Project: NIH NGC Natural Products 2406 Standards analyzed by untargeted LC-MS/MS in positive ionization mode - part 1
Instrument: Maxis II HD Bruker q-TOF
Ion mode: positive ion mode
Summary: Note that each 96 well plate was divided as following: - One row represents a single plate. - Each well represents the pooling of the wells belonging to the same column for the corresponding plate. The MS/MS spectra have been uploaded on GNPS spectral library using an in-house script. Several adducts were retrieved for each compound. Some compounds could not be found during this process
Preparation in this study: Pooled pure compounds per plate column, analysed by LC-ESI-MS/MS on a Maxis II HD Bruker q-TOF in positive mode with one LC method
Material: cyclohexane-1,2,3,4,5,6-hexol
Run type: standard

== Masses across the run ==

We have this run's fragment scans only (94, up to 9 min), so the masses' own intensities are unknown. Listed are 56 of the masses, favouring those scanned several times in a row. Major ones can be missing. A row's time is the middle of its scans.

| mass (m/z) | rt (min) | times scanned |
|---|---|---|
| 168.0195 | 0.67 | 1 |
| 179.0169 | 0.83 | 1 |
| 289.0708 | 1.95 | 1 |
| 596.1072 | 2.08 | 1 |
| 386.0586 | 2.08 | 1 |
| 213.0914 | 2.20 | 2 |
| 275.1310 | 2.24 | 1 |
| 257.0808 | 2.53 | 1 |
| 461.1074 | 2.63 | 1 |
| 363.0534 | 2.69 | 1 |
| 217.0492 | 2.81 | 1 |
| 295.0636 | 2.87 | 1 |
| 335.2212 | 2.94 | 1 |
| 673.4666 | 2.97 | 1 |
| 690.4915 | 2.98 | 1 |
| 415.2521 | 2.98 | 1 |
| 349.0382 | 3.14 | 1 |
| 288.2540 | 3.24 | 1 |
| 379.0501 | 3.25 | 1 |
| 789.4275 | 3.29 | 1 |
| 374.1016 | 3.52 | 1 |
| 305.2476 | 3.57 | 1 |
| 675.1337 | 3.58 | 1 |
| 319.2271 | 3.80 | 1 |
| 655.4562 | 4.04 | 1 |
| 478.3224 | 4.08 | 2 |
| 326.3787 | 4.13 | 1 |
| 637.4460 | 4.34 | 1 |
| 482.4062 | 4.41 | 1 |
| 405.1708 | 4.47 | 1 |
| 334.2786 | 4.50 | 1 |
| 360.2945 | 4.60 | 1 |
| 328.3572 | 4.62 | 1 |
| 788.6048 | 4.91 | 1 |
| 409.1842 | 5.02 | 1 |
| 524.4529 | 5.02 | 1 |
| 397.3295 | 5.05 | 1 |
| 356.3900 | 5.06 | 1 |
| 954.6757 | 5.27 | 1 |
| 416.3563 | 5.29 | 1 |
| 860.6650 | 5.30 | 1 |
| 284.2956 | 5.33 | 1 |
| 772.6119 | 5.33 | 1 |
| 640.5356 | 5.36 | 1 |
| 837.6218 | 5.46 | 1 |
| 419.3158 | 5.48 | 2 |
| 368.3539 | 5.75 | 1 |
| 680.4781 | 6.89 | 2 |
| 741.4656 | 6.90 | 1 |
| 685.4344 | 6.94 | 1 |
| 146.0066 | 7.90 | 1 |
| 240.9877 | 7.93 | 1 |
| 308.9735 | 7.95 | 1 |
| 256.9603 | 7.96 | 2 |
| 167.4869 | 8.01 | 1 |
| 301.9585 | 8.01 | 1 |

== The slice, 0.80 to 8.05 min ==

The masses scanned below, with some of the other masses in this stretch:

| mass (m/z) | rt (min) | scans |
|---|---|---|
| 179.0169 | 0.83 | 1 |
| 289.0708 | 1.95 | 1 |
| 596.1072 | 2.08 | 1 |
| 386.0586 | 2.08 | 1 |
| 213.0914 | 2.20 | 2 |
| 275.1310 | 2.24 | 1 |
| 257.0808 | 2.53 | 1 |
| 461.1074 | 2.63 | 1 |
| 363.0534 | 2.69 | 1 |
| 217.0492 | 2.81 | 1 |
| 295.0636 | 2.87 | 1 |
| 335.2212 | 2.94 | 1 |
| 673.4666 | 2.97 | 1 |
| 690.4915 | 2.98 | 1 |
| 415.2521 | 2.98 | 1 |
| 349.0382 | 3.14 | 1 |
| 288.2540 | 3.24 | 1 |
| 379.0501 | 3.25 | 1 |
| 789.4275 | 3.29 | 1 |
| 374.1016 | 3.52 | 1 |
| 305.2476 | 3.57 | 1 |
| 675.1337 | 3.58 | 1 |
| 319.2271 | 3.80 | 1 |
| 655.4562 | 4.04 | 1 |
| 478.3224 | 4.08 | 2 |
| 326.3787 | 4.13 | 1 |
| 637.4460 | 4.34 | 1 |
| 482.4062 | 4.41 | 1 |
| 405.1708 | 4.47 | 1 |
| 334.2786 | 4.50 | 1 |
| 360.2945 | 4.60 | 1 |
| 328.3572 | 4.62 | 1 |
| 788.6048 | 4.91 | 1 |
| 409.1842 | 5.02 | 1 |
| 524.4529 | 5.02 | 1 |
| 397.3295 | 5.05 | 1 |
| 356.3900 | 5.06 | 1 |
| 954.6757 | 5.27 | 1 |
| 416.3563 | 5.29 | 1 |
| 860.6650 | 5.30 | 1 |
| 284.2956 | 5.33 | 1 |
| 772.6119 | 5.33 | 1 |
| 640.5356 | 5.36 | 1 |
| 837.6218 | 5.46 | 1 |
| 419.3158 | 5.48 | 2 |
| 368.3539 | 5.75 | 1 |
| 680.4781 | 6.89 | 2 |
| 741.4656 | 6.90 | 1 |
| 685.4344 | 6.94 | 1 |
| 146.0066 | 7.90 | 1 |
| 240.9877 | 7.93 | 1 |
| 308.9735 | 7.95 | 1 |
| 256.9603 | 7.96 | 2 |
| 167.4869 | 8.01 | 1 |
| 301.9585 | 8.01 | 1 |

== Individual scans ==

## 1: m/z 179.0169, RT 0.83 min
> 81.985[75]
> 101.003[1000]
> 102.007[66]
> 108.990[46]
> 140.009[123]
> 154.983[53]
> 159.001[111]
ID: Best ion formula, uncertain: C4H12NaO2S2+. A better scan would help confirm this.

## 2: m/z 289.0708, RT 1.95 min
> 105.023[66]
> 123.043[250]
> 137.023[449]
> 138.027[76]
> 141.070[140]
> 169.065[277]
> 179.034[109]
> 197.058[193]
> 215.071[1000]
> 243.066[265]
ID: Mass differences fit CH2O2 to 243.066, C2H2O3 to 215.071. [M+H]+ of C15H12O6; a weak lead is Fustin, O=C1c2ccc(O)cc2OC(c2ccc(O)c(O)c2)C1O or something close to it.
Ranked candidates for C15H12O6 [M+H]+:
Fustin, O=C1c2ccc(O)cc2OC(c2ccc(O)c(O)c2)C1O, p=25%
other, p=75%

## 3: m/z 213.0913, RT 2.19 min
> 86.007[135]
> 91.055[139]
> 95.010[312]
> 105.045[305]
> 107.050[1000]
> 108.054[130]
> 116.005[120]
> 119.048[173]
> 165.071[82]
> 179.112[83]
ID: Best ion formula, uncertain: C14H13O2+.

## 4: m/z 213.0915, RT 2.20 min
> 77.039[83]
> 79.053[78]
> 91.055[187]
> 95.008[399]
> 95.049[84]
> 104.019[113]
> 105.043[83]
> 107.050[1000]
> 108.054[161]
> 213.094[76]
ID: Best ion formula, uncertain: C14H13O2+.

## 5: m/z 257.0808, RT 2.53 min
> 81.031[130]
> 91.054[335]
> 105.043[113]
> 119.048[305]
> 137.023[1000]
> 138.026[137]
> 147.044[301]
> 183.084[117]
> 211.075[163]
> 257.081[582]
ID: Mass differences fit CH2O2 to 211.075. Likely isoliquiritigenin, O=C(C=Cc1ccc(O)cc1)c1ccc(O)cc1O or a close isomer (C15H12O4, [M+H]+).
Ranked candidates for C15H12O4 [M+H]+:
isoliquiritigenin, O=C(C=Cc1ccc(O)cc1)c1ccc(O)cc1O, p=40%
Liquiritigenin, O=C1CC(c2ccc(O)cc2)Oc2cc(O)ccc21, p=12%
other, p=48%

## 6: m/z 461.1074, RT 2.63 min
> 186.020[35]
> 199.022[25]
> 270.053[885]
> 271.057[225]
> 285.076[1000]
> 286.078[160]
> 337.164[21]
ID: C22H21O11+; most likely C22H20O11 as [M+H]+. No structure assigned.

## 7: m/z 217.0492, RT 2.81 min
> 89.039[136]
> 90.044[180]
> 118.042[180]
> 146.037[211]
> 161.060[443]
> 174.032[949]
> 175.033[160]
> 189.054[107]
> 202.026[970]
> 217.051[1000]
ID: Mass differences fit CO to 189.054. Likely Bergapten, COc1c2ccoc2cc2oc(=O)ccc12 or a close isomer (C12H8O4, [M+H]+). Class: Coumarins and derivatives.
Ranked candidates for C12H8O4 [M+H]+:
Bergapten, COc1c2ccoc2cc2oc(=O)ccc12, p=44%
methoxsalen, COc1c2occc2cc2ccc(=O)oc12, p=6%
4-methoxyfuro[2,3-f]chromen-7-one, COc1cc2oc(=O)ccc2c2occc12, p=6%
other, p=44%

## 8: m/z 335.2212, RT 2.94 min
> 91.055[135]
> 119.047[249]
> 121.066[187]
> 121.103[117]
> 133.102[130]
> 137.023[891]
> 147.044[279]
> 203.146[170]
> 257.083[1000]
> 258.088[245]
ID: Best ion formula, uncertain: C20H31O4+.

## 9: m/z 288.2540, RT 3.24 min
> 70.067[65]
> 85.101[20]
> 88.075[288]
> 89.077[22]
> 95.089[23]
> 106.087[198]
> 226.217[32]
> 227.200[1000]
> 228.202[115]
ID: Lauryl diethanolamide, CCCCCCCCCCCC(=O)N(CCO)CCO or a close isomer (C16H33NO3, [M+H]+). Class: Fatty Acyls.
Ranked candidates for C16H33NO3 [M+H]+:
Lauryl diethanolamide, CCCCCCCCCCCC(=O)N(CCO)CCO, p=15%
other, p=85%

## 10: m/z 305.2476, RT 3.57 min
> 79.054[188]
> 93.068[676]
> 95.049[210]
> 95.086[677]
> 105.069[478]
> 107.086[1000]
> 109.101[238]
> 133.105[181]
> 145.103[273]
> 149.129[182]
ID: Ion formula C20H33O2+; adduct and structure open. Class: Prenol lipids.

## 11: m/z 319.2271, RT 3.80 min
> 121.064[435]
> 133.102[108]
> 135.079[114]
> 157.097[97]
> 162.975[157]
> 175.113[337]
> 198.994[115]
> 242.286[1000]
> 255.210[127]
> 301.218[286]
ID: Mass differences fit H2O to 301.218, CH2O2 + H2O to 255.210. Best ion formula, uncertain: C20H31O3+.

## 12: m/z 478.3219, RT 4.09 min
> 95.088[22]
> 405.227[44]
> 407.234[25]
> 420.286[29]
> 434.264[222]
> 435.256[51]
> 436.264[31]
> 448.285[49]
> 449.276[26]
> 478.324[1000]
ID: C33H40N3+; most likely C33H39N3 as [M+H]+. No structure assigned.
Ranked candidates:
CCN=C1C=CC(=C(c2ccc(N(CC)CC)cc2)c2ccc(N(CC)CC)cc2)c2ccccc21 as [M+H]+, p=44%
cascade blue, CCNc1cc(C(=C2C=CC(=[N+](CC)CC)C=C2)c2ccc(N(CC)CC)cc2)cc2ccccc12 as [M]+, p=13%
other, p=43%

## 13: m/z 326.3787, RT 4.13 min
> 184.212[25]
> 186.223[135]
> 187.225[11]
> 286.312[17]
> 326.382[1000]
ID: [M]+ of C22H48N; a weak lead is Didecyl-dimethylammonium, CCCCCCCCCC[N+](C)(C)CCCCCCCCCC or something close to it.

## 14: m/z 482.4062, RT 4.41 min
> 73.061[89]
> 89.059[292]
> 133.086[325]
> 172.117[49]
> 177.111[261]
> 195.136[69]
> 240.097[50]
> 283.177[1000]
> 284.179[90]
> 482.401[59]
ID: C25H56NO7+; most likely C25H52O7 as [M+NH4]+. No structure assigned. Class: Organooxygen compounds.
Ranked candidates for C25H52O7 [M+NH4]+:
CCCCCCCCCCCCCOCCOCCOCCOCCOCCOCCO, p=50%
other, p=50%

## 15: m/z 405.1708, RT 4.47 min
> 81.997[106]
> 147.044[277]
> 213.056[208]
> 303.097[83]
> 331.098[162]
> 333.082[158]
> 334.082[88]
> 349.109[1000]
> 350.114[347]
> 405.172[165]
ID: Mass differences fit C4H8 to 349.109. [M+H]+ of C25H24O5; a weak lead is osajin, CC(C)=CCc1c2c(c3occ(-c4ccc(O)cc4)c(=O)c3c1O)C=CC(C)(C)O2 or something close to it.
Ranked candidates for C25H24O5 [M+H]+:
osajin, CC(C)=CCc1c2c(c3occ(-c4ccc(O)cc4)c(=O)c3c1O)C=CC(C)(C)O2, p=23%
Isoosajin, CC1(C)C=Cc2c(c3c(c4c(=O)c(-c5ccc(O)cc5)coc24)OC(C)(C)CC3)O1, p=6%
Warangalone, CC(C)=CCc1c2c(c(O)c3c(=O)c(-c4ccc(O)cc4)coc13)C=CC(C)(C)O2, p=6%
Laxifolin, CC(C)=CCc1c2c(c3oc(-c4ccc(O)cc4)cc(=O)c3c1O)C=CC(C)(C)O2, p=3%
other, p=62%

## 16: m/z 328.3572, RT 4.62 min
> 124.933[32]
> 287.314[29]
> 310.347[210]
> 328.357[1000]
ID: Mass differences fit H2O to 310.347. Best ion formula, uncertain: C21H46NO+.

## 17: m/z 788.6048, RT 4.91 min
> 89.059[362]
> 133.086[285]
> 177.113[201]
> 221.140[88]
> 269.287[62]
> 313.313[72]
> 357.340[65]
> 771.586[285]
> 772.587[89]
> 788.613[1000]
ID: [M+NH4]+ of C40H82O13; a weak lead is CCCCCCCCCCCCCCCCOCCOCCOCCOCCOCCOCCOCCOCCOCCOCCOCCOCCO or something close to it. Class: Organooxygen compounds.
Ranked candidates for C40H82O13 [M+NH4]+:
CCCCCCCCCCCCCCCCOCCOCCOCCOCCOCCOCCOCCOCCOCCOCCOCCOCCO, p=38%
CCCCCCCCC(CCCCCC)COCCOCCOCCOCCOCCOCCOCCOCCOCCOCCOCCOCCO, p=5%
CCCCCCCCCCCCC(CC)COCCOCCOCCOCCOCCOCCOCCOCCOCCOCCOCCOCCO, p=4%
other, p=53%

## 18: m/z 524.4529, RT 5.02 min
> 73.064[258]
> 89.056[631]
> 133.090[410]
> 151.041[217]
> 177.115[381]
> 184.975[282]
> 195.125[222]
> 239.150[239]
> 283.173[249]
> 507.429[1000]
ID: Mass differences fit NH3 to 507.429. Best ion formula, uncertain: C28H62NO7+.

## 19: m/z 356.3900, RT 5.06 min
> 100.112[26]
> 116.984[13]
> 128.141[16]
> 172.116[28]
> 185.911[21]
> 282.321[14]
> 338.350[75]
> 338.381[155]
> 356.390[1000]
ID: Ion formula C23H50NO+; adduct and structure open.
Ranked candidates for C23H49NO [M+H]+:
18-(pentylamino)octadecan-7-ol, CCCCCCC(O)CCCCCCCCCCCNCCCCC, p=22%
other, p=78%

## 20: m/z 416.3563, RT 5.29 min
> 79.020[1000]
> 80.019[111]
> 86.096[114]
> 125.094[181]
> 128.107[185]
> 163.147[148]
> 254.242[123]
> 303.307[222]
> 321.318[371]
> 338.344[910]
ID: Best ion formula, uncertain: C27H46NO2+. A better scan would help confirm this.

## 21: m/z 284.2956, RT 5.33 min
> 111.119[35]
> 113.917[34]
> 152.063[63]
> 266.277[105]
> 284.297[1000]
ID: Best ion formula, uncertain: C18H38NO+.

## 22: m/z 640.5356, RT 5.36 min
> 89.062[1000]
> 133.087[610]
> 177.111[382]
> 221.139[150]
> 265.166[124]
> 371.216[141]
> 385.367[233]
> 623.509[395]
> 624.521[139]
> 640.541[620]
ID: Mass differences fit NH3 to 623.509. Best ion formula, uncertain: C34H74NO9+.

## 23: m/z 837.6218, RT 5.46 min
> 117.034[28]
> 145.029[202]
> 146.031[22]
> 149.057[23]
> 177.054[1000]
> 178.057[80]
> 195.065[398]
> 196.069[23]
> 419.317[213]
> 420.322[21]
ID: C52H85O8+; most likely C26H42O4 as [2M+H]+. No structure assigned. This ion alone may not settle the call.

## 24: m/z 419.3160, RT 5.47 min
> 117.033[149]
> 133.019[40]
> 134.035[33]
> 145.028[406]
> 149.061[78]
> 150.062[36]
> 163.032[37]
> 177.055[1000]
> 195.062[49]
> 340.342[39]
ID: Appears at about the same time as scan 23, and the two masses fit one molecule, C26H42O4, as [2M+H]+ there and [M+H]+ here. So this ion is probably C26H43O4+.

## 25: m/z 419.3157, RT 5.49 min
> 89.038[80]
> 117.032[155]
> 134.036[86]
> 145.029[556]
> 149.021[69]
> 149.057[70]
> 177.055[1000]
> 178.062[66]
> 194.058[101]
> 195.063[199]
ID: Comes out with scan 23, and together they fit one molecule, C26H42O4, as [2M+H]+ there and [M+H]+ here. So this ion is probably C26H43O4+.

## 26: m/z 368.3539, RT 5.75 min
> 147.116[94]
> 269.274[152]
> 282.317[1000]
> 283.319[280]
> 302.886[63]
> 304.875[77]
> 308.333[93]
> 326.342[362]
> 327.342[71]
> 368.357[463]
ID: Mass differences fit C2H2O to 326.342. C23H46NO2+; most likely C23H45NO2 as [M+H]+. No structure assigned.

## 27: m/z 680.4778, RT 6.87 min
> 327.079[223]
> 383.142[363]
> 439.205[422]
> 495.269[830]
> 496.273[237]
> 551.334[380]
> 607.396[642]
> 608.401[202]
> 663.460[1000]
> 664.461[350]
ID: Likely Tris(2,4-di-tert-butylphenyl)phosphate, CC(C)(C)c1ccc(OP(=O)(Oc2ccc(C(C)(C)C)cc2C(C)(C)C)Oc2ccc(C(C)(C)C)cc2C(C)(C)C)c(C(C)(C)C)c1 (C42H63O4P, [M+NH4]+). Class: Organic phosphoric acids and derivatives.
Ranked candidates for C42H63O4P [M+NH4]+:
Tris(2,4-di-tert-butylphenyl)phosphate, CC(C)(C)c1ccc(OP(=O)(Oc2ccc(C(C)(C)C)cc2C(C)(C)C)Oc2ccc(C(C)(C)C)cc2C(C)(C)C)c(C(C)(C)C)c1, p=85%
other, p=15%

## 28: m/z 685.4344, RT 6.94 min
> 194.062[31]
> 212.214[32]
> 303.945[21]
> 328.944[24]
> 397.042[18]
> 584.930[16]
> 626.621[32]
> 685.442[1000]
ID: Elutes with scan 27, and the two masses fit one molecule, C42H63O4P, as [M+NH4]+ there and [M+Na]+ here. So this ion is probably C42H63NaO4P+.

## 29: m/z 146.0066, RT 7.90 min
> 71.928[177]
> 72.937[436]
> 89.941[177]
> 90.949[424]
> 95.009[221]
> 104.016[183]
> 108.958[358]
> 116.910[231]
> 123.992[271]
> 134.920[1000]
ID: Reads as inorganic or metal-containing ion. A better scan would help confirm this.

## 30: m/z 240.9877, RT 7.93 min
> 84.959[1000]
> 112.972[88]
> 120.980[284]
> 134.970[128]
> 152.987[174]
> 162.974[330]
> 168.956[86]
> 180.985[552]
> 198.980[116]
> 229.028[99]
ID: Reads as inorganic or metal-containing ion.

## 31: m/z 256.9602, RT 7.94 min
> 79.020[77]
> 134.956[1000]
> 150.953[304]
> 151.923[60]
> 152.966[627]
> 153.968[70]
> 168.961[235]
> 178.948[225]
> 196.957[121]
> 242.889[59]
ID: Reads as inorganic or metal-containing ion.

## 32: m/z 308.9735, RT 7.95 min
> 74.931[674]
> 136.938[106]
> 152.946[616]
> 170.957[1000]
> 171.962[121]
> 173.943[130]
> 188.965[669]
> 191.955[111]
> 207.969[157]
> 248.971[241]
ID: Reads as inorganic or metal-containing ion.

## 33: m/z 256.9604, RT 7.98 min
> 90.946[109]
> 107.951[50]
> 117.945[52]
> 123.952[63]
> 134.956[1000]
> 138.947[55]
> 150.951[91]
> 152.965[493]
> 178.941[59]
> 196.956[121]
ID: Reads as inorganic or metal-containing ion.

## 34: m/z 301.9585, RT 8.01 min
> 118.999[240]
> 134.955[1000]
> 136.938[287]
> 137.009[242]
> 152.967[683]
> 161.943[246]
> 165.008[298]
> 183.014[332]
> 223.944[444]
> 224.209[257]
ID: Reads as inorganic or metal-containing ion. A better scan would help confirm this.

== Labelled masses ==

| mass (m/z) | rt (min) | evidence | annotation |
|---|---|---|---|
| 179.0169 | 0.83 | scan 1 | tentatively C4H12NaO2S2+ |
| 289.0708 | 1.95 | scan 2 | tentatively Fustin or an isomer, C15H12O6 [M+H]+ |
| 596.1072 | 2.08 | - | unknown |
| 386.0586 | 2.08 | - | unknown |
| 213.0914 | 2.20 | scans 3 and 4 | tentatively C14H13O2+ |
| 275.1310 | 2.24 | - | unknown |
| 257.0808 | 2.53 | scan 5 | likely isoliquiritigenin or an isomer, C15H12O4 [M+H]+ |
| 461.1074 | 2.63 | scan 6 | probably C22H20O11 [M+H]+ |
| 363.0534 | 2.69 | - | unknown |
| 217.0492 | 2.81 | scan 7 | likely Bergapten or an isomer, C12H8O4 [M+H]+ |
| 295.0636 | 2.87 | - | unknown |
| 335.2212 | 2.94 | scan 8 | tentatively C20H31O4+ |
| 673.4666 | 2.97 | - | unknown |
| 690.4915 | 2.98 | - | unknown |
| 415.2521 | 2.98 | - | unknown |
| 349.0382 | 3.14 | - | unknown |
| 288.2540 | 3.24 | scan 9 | Lauryl diethanolamide or an isomer, C16H33NO3 [M+H]+, usually a lab contaminant |
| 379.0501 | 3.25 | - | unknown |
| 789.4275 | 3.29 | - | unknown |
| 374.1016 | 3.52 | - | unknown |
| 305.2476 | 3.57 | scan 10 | C20H33O2+ |
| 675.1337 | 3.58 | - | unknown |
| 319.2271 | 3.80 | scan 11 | tentatively C20H31O3+ |
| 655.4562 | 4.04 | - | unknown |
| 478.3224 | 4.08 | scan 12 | probably C33H39N3 [M+H]+ |
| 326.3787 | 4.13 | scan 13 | tentatively Didecyl-dimethylammonium or an isomer, C22H48N [M]+, usually a lab contaminant |
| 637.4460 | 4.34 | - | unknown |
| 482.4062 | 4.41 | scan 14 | probably C25H52O7 [M+NH4]+ |
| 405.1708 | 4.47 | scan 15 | tentatively osajin or an isomer, C25H24O5 [M+H]+ |
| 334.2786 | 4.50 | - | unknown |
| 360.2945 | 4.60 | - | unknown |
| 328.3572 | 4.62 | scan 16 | tentatively C21H46NO+ |
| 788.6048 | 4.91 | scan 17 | tentatively CCCCCCCCCCCCCCCCOCCOCCOCCOCCOCCOCCOCCOCCOCCOCCOCCOCCO or an isomer, C40H82O13 [M+NH4]+, usually a lab contaminant |
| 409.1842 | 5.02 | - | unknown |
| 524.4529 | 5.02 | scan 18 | tentatively C28H62NO7+ |
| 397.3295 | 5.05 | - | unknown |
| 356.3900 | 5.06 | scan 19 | C23H50NO+ |
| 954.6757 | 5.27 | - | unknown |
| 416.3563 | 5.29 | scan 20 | tentatively C27H46NO2+ |
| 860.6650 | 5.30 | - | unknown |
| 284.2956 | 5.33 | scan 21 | tentatively C18H38NO+ |
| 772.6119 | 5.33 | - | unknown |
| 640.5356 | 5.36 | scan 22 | tentatively C34H74NO9+ |
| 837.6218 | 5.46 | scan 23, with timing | probably [2M+H]+ of the molecule that gives 419.3158 (C26H42O4) |
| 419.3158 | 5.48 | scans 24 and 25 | probably C26H42O4 [M+H]+ |
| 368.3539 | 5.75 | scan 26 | probably C23H45NO2 [M+H]+ |
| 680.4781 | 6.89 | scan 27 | likely Tris(2,4-di-tert-butylphenyl)phosphate, C42H63O4P [M+NH4]+, usually a lab contaminant |
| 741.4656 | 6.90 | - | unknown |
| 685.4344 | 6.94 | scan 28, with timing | probably [M+Na]+ of the molecule that gives 680.4781 (likely Tris(2,4-di-tert-butylphenyl)phosphate), usually a lab contaminant |
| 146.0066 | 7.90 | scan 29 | probably an inorganic or metal-containing ion |
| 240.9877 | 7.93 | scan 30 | probably an inorganic or metal-containing ion |
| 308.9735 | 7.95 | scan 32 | probably an inorganic or metal-containing ion |
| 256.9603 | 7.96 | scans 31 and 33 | probably an inorganic or metal-containing ion |
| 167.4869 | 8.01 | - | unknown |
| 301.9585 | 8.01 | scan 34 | probably an inorganic or metal-containing ion |

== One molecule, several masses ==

- At 5.48 min, 2 masses probably come from one molecule, C26H42O4: 419.3158 [M+H]+ and 837.6218 [2M+H]+.
- At 6.89 min, 2 masses probably come from one molecule, likely Tris(2,4-di-tert-butylphenyl)phosphate (C42H63O4P), usually a lab contaminant: 680.4781 [M+NH4]+ and 685.4344 [M+Na]+.